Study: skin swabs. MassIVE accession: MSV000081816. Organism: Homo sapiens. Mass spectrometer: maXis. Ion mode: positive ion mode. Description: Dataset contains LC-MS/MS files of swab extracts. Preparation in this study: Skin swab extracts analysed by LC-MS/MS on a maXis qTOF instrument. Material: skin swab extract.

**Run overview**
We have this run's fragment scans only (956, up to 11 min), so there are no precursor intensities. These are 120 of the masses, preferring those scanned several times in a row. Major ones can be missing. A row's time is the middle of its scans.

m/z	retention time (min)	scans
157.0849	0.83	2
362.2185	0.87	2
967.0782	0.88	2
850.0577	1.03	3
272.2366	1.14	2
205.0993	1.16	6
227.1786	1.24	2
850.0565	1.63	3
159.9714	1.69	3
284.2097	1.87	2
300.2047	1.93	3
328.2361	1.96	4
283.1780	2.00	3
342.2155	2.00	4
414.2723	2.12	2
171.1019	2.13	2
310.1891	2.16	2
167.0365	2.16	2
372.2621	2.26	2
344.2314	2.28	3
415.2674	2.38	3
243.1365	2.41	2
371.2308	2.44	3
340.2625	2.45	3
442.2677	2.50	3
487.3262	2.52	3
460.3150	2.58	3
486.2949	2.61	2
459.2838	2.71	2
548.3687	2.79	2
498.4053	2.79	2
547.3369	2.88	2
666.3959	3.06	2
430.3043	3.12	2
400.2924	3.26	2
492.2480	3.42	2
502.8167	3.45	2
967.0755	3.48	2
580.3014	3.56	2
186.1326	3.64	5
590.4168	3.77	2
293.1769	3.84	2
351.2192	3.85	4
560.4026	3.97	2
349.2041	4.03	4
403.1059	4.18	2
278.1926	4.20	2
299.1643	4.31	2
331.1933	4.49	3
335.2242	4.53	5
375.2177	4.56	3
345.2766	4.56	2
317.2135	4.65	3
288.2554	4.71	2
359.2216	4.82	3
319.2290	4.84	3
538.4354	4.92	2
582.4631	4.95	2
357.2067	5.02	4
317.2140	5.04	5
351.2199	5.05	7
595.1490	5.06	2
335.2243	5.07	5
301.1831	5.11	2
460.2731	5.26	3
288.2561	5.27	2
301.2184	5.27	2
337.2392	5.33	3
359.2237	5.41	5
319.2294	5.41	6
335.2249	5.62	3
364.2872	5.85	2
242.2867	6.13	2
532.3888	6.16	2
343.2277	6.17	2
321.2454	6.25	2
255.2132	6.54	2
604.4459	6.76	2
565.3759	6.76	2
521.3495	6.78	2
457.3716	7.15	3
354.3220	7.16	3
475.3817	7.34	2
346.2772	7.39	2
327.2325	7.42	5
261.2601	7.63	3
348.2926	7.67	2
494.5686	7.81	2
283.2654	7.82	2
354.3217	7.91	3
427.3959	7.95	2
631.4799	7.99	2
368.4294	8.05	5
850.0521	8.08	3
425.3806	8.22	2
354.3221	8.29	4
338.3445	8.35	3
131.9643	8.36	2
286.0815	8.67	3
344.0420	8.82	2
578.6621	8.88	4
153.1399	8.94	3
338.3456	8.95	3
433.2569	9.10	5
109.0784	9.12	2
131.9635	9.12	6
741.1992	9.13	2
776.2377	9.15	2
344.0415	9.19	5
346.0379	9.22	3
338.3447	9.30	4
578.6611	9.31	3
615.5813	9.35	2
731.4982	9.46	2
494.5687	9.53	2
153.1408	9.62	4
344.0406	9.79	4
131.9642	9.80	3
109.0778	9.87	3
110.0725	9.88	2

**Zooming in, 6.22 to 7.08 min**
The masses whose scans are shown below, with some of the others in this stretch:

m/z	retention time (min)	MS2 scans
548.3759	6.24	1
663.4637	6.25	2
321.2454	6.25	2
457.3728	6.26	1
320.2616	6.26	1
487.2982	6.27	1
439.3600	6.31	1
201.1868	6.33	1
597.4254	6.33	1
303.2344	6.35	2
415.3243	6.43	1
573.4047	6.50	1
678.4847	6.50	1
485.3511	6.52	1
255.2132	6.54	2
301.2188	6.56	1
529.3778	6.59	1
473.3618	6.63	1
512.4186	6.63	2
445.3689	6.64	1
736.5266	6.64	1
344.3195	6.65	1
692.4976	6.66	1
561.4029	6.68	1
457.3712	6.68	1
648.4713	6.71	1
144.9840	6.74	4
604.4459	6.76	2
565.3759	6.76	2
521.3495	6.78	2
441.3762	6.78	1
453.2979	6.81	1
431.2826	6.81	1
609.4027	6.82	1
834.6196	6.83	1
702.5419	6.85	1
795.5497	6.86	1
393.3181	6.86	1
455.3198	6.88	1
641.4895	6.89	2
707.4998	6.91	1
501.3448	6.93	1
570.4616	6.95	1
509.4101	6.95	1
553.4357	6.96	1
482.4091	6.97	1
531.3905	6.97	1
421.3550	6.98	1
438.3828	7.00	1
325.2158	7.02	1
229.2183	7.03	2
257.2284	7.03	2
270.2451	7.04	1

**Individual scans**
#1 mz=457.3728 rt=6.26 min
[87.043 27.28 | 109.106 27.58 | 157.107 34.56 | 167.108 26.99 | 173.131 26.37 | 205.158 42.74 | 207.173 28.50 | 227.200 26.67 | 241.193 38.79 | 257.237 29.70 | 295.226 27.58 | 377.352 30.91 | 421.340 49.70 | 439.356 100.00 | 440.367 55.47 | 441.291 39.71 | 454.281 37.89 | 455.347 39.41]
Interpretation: Tentative composition C30H49O3+. A better scan would help confirm this.

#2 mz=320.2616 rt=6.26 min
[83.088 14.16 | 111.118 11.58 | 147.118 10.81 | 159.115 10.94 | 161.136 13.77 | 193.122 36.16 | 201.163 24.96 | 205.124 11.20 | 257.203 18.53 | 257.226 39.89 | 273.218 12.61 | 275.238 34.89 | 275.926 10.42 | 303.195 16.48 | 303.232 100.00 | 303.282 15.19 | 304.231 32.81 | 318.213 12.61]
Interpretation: Tentative composition C20H34NO2+. A better scan would help confirm this. (p = 0.82).
Fragment ions: 303.232 C20H31O2+ (loss of NH3); 275.238 C19H31O+ (loss of CH3NO); 273.218 C19H29O+ (loss of CH5NO); 257.226 C19H29+ (loss of CH5NO2); 205.124 C13H17O2+; 201.163 C15H21+; 193.122 C12H17O2+; 147.118 C11H15+; 111.118 C8H15+

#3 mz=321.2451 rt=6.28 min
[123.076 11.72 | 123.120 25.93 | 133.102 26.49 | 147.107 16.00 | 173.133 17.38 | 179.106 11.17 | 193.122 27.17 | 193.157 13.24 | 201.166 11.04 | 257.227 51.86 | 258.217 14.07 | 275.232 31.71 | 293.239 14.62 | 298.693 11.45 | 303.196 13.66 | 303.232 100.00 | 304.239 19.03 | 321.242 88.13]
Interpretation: C20H33O3+; most likely C20H32O3 as [M+H]+. No structure assigned. (p = 0.78).
Fragment ions: 321.242 C20H33O3+ (precursor); 303.232 C20H31O2+ (loss of H2O); 257.227 C19H29+ (loss of CH2O2 + H2O); 201.166 C15H21+; 193.157 C13H21O+; 193.122 C12H17O2+; 179.106 C11H15O2+; 173.133 C13H17+; 133.102 C10H13+

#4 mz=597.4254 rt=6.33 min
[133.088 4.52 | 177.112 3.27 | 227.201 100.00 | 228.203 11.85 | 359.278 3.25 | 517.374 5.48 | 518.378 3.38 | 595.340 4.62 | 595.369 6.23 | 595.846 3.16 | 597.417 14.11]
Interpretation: Tentatively CCCCCCCCCCCC(=O)OCCOCCOCCOCCOCCOCCOCCOCCOCCO or a related isomer (C30H60O11, [M+H]+). (p = 0.69). Likely class: Fatty Acyls.
Fragment ions: 597.417 C30H61O11+ (precursor); 517.374 C28H53O8+; 227.201 C14H27O2+

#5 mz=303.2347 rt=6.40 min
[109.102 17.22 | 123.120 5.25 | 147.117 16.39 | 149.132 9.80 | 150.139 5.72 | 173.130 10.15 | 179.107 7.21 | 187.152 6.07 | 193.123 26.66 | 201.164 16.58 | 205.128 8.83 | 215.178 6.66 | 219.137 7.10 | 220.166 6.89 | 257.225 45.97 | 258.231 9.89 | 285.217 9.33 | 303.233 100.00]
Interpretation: Ion formula C20H31O2+; adduct and structure open. A better scan would help confirm this. (p = 0.95).
Ranked candidates for C20H30O2 [M+H]+: (5xi,9xi,13alpha)-Pimara-7,15-dien-18-oic acid, C=CC1(C)CCC2C(=CCC3C(C)(C(=O)O)CCCC23C)C1 (0.12); other (0.88)
Fragment ions: 303.233 C20H31O2+ (precursor); 257.225 C19H29+ (loss of CH2O2); 219.137 C14H19O2+ (loss of C6H12); 215.178 C16H23+ (loss of C4H8O2); 201.164 C15H21+; 193.123 C12H17O2+; 179.107 C11H15O2+; 149.132 C11H17+; 147.117 C11H15+; 109.102 C8H13+

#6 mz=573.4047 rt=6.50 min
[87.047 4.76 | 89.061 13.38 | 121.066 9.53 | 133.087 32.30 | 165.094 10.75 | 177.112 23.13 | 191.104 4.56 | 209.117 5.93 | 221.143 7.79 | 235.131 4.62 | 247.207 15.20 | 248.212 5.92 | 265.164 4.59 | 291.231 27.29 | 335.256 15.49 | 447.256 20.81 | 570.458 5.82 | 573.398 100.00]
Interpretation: C31H57O9+; most likely C31H56O9 as [M+H]+. No structure assigned. (p = 0.80).
Ranked candidates for C31H56O9 [M+H]+: CCCCCCC(C)(C)c1ccc(OCCOCCOCCOCCOCCOCCOCCOCCO)cc1 (0.18); CCCCCCCCCc1ccc(OCCOCCOCCOCCOCCOCCOCCOCCO)cc1 (0.15); other (0.67)
Fragment ions: 573.398 C31H57O9+ (precursor); 447.256 C22H39O9+; 335.256 C21H35O3+; 291.231 C19H31O2+; 265.164 C12H25O6+; 247.207 C17H27O+; 235.131 C14H19O3+; 209.117 C12H17O3+; 121.066 C8H9O+

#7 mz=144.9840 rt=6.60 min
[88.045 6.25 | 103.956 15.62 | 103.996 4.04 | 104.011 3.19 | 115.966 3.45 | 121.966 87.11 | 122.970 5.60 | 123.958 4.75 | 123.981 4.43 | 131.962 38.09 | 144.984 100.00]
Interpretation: Tentative composition C5H2N2NaS+. A better scan would help confirm this. Much of the strong signal is not assigned to this ion.

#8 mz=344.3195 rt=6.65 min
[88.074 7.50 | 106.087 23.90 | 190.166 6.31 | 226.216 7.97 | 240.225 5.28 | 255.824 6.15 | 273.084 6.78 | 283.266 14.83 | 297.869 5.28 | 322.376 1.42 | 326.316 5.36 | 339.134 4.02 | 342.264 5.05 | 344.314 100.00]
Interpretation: Tentatively N,N-bis(2-hydroxyethyl)hexadecanamide, CCCCCCCCCCCCCCCC(=O)N(CCO)CCO or a related isomer (C20H41NO3, [M+H]+). A better scan would help confirm this. (p = 0.61).
Fragment ions: 344.314 C20H42NO3+ (precursor); 283.266 C18H35O2+ (loss of C2H7NO); 226.216 C14H28NO+; 106.087 C4H12NO2+; 88.074 C4H10NO+

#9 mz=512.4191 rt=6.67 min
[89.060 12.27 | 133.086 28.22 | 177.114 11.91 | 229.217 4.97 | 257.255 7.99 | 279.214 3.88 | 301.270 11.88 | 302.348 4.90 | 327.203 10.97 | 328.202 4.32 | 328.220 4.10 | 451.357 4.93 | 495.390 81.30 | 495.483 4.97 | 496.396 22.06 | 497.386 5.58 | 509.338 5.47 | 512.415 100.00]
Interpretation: Tentative composition C26H58NO8+. A better scan would help confirm this. (p = 0.73).
Ranked candidates for C26H54O8 [M+NH4]+: Dodecylheptaglycol, CCCCCCCCCCCCOCCOCCOCCOCCOCCOCCOCCO (0.24); other (0.76)
Fragment ions: 512.415 C26H58NO8+ (precursor); 495.390 C26H55O8+ (loss of NH3); 327.203 C14H31O8+; 279.214 C14H31O5+; 229.217 C14H29O2+; 177.114 C8H17O4+; 133.086 C6H13O3+; 89.060 C4H9O2+

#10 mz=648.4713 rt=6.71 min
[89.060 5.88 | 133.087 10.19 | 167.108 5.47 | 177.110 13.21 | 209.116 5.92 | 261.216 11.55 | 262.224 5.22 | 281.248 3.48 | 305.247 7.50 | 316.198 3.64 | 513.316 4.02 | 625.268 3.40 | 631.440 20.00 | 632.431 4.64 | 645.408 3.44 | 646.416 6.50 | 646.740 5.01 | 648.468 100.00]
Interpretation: Neutral losses: NH3 to 631.440. By mass alone: 89.060 C4H9O2+.

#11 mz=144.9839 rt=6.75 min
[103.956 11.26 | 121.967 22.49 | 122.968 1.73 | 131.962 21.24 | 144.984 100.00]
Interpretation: Reads as chromium adduct ion (CrC2H7NO3+). (p = 0.86)

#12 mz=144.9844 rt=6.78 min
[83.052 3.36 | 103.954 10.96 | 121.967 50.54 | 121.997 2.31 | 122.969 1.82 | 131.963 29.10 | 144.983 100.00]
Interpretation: Reads as chromium adduct ion (CrC2H7NO3+). (p = 0.86)

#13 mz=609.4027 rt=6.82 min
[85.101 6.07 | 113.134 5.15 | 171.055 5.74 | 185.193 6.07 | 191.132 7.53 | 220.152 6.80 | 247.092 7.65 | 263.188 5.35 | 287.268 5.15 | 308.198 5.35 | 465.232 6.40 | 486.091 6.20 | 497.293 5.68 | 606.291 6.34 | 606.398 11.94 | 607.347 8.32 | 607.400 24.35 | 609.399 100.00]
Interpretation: By mass alone: 113.134 C8H17+, 85.101 C6H13+.

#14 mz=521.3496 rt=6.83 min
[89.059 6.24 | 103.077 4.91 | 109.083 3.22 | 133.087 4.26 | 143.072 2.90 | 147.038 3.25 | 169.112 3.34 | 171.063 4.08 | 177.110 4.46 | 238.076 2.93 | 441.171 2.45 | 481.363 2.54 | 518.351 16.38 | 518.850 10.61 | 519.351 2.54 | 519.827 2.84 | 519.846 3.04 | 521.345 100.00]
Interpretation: By mass alone: 89.059 C4H9O2+.

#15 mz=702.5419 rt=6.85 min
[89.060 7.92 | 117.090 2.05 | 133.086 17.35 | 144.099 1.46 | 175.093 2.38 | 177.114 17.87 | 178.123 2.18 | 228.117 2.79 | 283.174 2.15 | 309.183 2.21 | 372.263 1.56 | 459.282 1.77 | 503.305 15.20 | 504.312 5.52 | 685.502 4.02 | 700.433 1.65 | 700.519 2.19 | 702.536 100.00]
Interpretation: Tentative composition C35H76NO12+. (p = 0.63).
Fragment ions: 702.536 C35H76NO12+ (precursor); 685.502 C35H73O12+ (loss of NH3); 503.305 C22H47O12+; 459.282 C20H43O11+; 309.183 C21H25O2+; 283.174 C12H27O7+; 178.123 C11H16NO+; 133.086 C6H13O3+; 117.090 C6H13O2+; 89.060 C4H9O2+

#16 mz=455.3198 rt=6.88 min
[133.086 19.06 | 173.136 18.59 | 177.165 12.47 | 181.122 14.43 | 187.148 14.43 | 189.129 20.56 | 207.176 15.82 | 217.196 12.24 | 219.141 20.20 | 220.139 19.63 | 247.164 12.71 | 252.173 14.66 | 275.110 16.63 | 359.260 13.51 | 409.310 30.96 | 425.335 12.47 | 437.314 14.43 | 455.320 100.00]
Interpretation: Tentative composition C29H43O4+. A better scan would help confirm this.

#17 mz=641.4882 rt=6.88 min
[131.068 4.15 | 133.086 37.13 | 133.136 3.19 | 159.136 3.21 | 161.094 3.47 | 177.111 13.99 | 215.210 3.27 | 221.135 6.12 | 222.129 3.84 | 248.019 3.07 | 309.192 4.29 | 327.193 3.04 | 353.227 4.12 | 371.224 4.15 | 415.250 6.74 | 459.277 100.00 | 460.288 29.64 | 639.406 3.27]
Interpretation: C33H69O11+; most likely C33H68O11 as [M+H]+. No structure assigned. (p = 0.90). Likely class: Organooxygen compounds.
Ranked candidates for C33H68O11 [M+H]+: CCCCCCCCCCCC(C)OCCOCCOCCOCCOCCOCCOCCOCCOCCOCCO (0.23); C13-Alcohol-10-ethoxylate, CCCCCCCCCCCCCOCCOCCOCCOCCOCCOCCOCCOCCOCCOCCO (0.04); other (0.73)
Fragment ions: 459.277 C20H43O11+; 415.250 C18H39O10+; 371.224 C16H35O9+; 309.192 C14H29O7+; 177.111 C8H17O4+; 133.086 C6H13O3+

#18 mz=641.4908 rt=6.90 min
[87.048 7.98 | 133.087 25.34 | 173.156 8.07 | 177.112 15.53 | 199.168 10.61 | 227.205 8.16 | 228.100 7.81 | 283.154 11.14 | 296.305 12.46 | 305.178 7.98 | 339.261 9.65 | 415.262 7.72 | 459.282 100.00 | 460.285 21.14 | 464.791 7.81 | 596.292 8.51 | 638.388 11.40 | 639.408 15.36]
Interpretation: C33H69O11+; most likely C33H68O11 as [M+H]+. No structure assigned. (p = 0.88). Likely class: Organooxygen compounds. A better scan would help confirm this.
Ranked candidates for C33H68O11 [M+H]+: CCCCCCCCCCCC(C)OCCOCCOCCOCCOCCOCCOCCOCCOCCOCCO (0.19); C13-Alcohol-10-ethoxylate, CCCCCCCCCCCCCOCCOCCOCCOCCOCCOCCOCCOCCOCCOCCO (0.04); other (0.77)
Fragment ions: 459.282 C20H43O11+; 283.154 C15H23O5+; 199.168 C12H23O2+; 177.112 C8H17O4+; 133.087 C6H13O3+

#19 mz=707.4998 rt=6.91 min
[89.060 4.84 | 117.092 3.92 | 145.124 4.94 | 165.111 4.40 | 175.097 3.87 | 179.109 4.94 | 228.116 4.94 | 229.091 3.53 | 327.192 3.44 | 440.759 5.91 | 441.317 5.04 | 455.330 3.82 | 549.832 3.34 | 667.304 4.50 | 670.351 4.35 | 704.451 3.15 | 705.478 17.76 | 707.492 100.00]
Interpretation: Tentative composition C35H72NaO12+. This ion alone may not settle the call.

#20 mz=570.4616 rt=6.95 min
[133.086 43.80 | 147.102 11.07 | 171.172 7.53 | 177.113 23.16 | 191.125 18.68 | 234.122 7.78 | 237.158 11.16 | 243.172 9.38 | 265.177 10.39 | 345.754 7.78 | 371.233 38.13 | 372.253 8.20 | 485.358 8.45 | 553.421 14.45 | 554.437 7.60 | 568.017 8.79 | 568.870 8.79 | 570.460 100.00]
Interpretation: Tentative composition C29H64NO9+. A better scan would help confirm this.

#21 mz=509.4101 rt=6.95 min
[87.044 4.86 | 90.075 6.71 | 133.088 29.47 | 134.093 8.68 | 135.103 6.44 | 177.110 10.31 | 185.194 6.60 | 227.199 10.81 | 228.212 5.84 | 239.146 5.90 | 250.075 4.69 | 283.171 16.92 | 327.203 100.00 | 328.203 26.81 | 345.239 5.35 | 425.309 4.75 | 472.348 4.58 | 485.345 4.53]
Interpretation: Tentative composition C27H57O8+. A better scan would help confirm this. (p = 0.66).
Ranked candidates for C27H56O8 [M+H]+: CCCCC(CCCC)(CCCC)OCCOCCOCCOCCOCCOCCOCCO (0.06); CCCCCCCCCCCC(C)OCCOCCOCCOCCOCCOCCOCCO (in silico) (0.05); CCCCCCCC(CCCCC)OCCOCCOCCOCCOCCOCCOCCO (0.03); other (0.86)
Fragment ions: 425.309 C21H45O8+ (loss of C6H12); 327.203 C14H31O8+; 239.146 C10H23O6+; 227.199 C14H27O2+; 135.103 C6H15O3+; 87.044 C4H7O2+

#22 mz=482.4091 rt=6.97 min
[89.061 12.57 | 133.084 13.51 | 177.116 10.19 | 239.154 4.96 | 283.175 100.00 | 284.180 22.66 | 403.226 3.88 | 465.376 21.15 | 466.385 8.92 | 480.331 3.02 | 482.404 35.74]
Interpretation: C25H56NO7+; most likely C25H52O7 as [M+NH4]+. No structure assigned. (p = 0.86). Likely class: Organooxygen compounds. A better scan would help confirm this.
Ranked candidates for C25H52O7 [M+NH4]+: CCCCCCCCCCCCCOCCOCCOCCOCCOCCOCCO (0.18); CCCCCCCCCCCC(C)OCCOCCOCCOCCOCCOCCO (in silico) (0.08); other (0.74)
Fragment ions: 482.404 C25H56NO7+ (precursor); 465.376 C25H53O7+ (loss of NH3); 283.175 C12H27O7+

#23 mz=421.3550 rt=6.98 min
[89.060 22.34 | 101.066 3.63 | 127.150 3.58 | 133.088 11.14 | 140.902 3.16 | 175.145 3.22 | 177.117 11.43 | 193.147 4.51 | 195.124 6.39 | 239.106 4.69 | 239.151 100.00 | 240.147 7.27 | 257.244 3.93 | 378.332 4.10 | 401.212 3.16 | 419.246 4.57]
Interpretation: C23H49O6+; most likely C23H48O6 as [M+H]+. No structure assigned. A better scan would help confirm this. (p = 0.81).
Ranked candidates for C23H48O6 [M+H]+: 2-[2-[2-[2-(2-tridecoxyethoxy)ethoxy]ethoxy]ethoxy]ethanol, CCCCCCCCCCCCCOCCOCCOCCOCCOCCO (0.31); CCCCCCCCOCCOCCOCCOCCOCCOCCCCC (0.04); CCCCCCCOCCOCCOCCOCCOCCOCCCCCC (0.03); CCCCCCCC(CCCCC)OCCOCCOCCOCCOCCO (0.03); other (0.59)
Fragment ions: 239.151 C10H23O6+; 195.124 C8H19O5+

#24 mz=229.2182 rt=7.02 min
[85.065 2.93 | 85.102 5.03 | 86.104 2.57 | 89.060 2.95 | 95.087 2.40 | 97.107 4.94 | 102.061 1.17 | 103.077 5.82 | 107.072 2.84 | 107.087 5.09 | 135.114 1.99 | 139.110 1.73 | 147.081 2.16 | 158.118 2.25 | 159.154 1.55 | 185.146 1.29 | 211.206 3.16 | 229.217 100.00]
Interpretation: Tentative composition C14H29O2+.

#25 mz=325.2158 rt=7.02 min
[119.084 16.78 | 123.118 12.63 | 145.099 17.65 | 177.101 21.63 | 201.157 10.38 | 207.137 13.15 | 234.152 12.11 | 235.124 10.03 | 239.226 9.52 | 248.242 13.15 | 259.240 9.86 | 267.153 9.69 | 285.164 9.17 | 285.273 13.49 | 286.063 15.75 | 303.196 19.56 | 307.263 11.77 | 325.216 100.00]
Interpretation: Ion formula C20H30NaO2+; adduct and structure open. This ion alone may not settle the call.

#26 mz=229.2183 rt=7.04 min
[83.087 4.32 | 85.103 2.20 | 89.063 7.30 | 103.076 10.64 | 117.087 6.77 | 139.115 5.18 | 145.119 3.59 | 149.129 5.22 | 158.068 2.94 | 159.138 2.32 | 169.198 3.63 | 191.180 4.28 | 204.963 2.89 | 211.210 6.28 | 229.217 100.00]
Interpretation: Tentative composition C14H29O2+.

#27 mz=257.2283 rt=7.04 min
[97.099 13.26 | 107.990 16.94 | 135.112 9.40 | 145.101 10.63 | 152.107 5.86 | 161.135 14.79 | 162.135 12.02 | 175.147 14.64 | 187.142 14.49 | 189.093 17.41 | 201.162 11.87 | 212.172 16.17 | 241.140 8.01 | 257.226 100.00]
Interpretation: Tentative composition C19H29+. A better scan would help confirm this.

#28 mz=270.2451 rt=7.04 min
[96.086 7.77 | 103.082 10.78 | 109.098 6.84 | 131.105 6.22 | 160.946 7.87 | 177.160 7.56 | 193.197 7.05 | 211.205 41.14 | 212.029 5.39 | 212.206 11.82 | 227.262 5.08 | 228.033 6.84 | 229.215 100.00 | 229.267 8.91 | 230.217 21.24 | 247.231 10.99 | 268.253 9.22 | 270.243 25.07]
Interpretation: Ranked ion formulas (unconfirmed): C16H32NO2+, score 0.22.

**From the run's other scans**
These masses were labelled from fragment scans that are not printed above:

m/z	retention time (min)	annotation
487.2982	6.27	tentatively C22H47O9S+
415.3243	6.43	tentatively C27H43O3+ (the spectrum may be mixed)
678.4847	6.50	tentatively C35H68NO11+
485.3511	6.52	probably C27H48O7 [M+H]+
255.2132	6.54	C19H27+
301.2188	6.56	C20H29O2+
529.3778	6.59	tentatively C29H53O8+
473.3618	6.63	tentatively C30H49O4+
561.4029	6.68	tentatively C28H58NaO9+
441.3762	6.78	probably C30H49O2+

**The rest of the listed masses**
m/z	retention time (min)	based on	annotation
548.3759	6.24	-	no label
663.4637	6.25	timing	probably [2M+Na]+ of the molecule that gives 321.2454 (C20H32O3)
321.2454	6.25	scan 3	probably C20H32O3 [M+H]+
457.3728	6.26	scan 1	tentatively C30H49O3+
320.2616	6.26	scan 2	tentatively C20H34NO2+
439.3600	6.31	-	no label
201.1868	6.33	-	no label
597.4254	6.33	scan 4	tentatively CCCCCCCCCCCC(=O)OCCOCCOCCOCCOCCOCCOCCOCCOCCO or an isomer, C30H60O11 [M+H]+, usually a lab contaminant
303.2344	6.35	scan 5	probably C20H31O2+
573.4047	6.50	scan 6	probably C31H56O9 [M+H]+
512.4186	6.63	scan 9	tentatively C26H58NO8+
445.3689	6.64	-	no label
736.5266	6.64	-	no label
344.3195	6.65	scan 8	tentatively N,N-bis(2-hydroxyethyl)hexadecanamide or an isomer, C20H41NO3 [M+H]+, usually a lab contaminant
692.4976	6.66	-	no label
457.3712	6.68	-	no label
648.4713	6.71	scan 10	no label
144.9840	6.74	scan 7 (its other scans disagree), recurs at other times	tentatively C5H2N2NaS+ (the spectrum may be mixed) (perhaps background, or a peak's tail)
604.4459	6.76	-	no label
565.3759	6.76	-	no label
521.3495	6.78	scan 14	no label
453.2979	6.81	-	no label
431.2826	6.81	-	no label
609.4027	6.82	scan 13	no label
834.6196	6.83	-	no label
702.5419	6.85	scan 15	tentatively C35H76NO12+
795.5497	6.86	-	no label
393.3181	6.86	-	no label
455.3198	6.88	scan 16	tentatively C29H43O4+
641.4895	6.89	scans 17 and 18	probably C33H68O11 [M+H]+
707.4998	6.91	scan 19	tentatively C35H72NaO12+
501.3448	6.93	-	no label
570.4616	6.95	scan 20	tentatively C29H64NO9+
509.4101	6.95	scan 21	tentatively C27H57O8+
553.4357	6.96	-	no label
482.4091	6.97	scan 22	probably C25H52O7 [M+NH4]+
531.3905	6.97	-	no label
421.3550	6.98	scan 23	probably C23H48O6 [M+H]+
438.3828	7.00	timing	probably [M+NH4]+ of the molecule that gives 421.3550 (C23H48O6)
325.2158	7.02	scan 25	probably C20H30NaO2+
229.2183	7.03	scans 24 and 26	tentatively C14H29O2+
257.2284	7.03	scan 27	tentatively C19H29+
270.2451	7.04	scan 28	no label

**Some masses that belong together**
- At 6.25 min, 2 masses probably come from one molecule, C20H32O3: 321.2454 [M+H]+ and 663.4637 [2M+Na]+.
- At 6.98 min, 2 masses probably come from one molecule, C23H48O6: 421.3550 [M+H]+ and 438.3828 [M+NH4]+.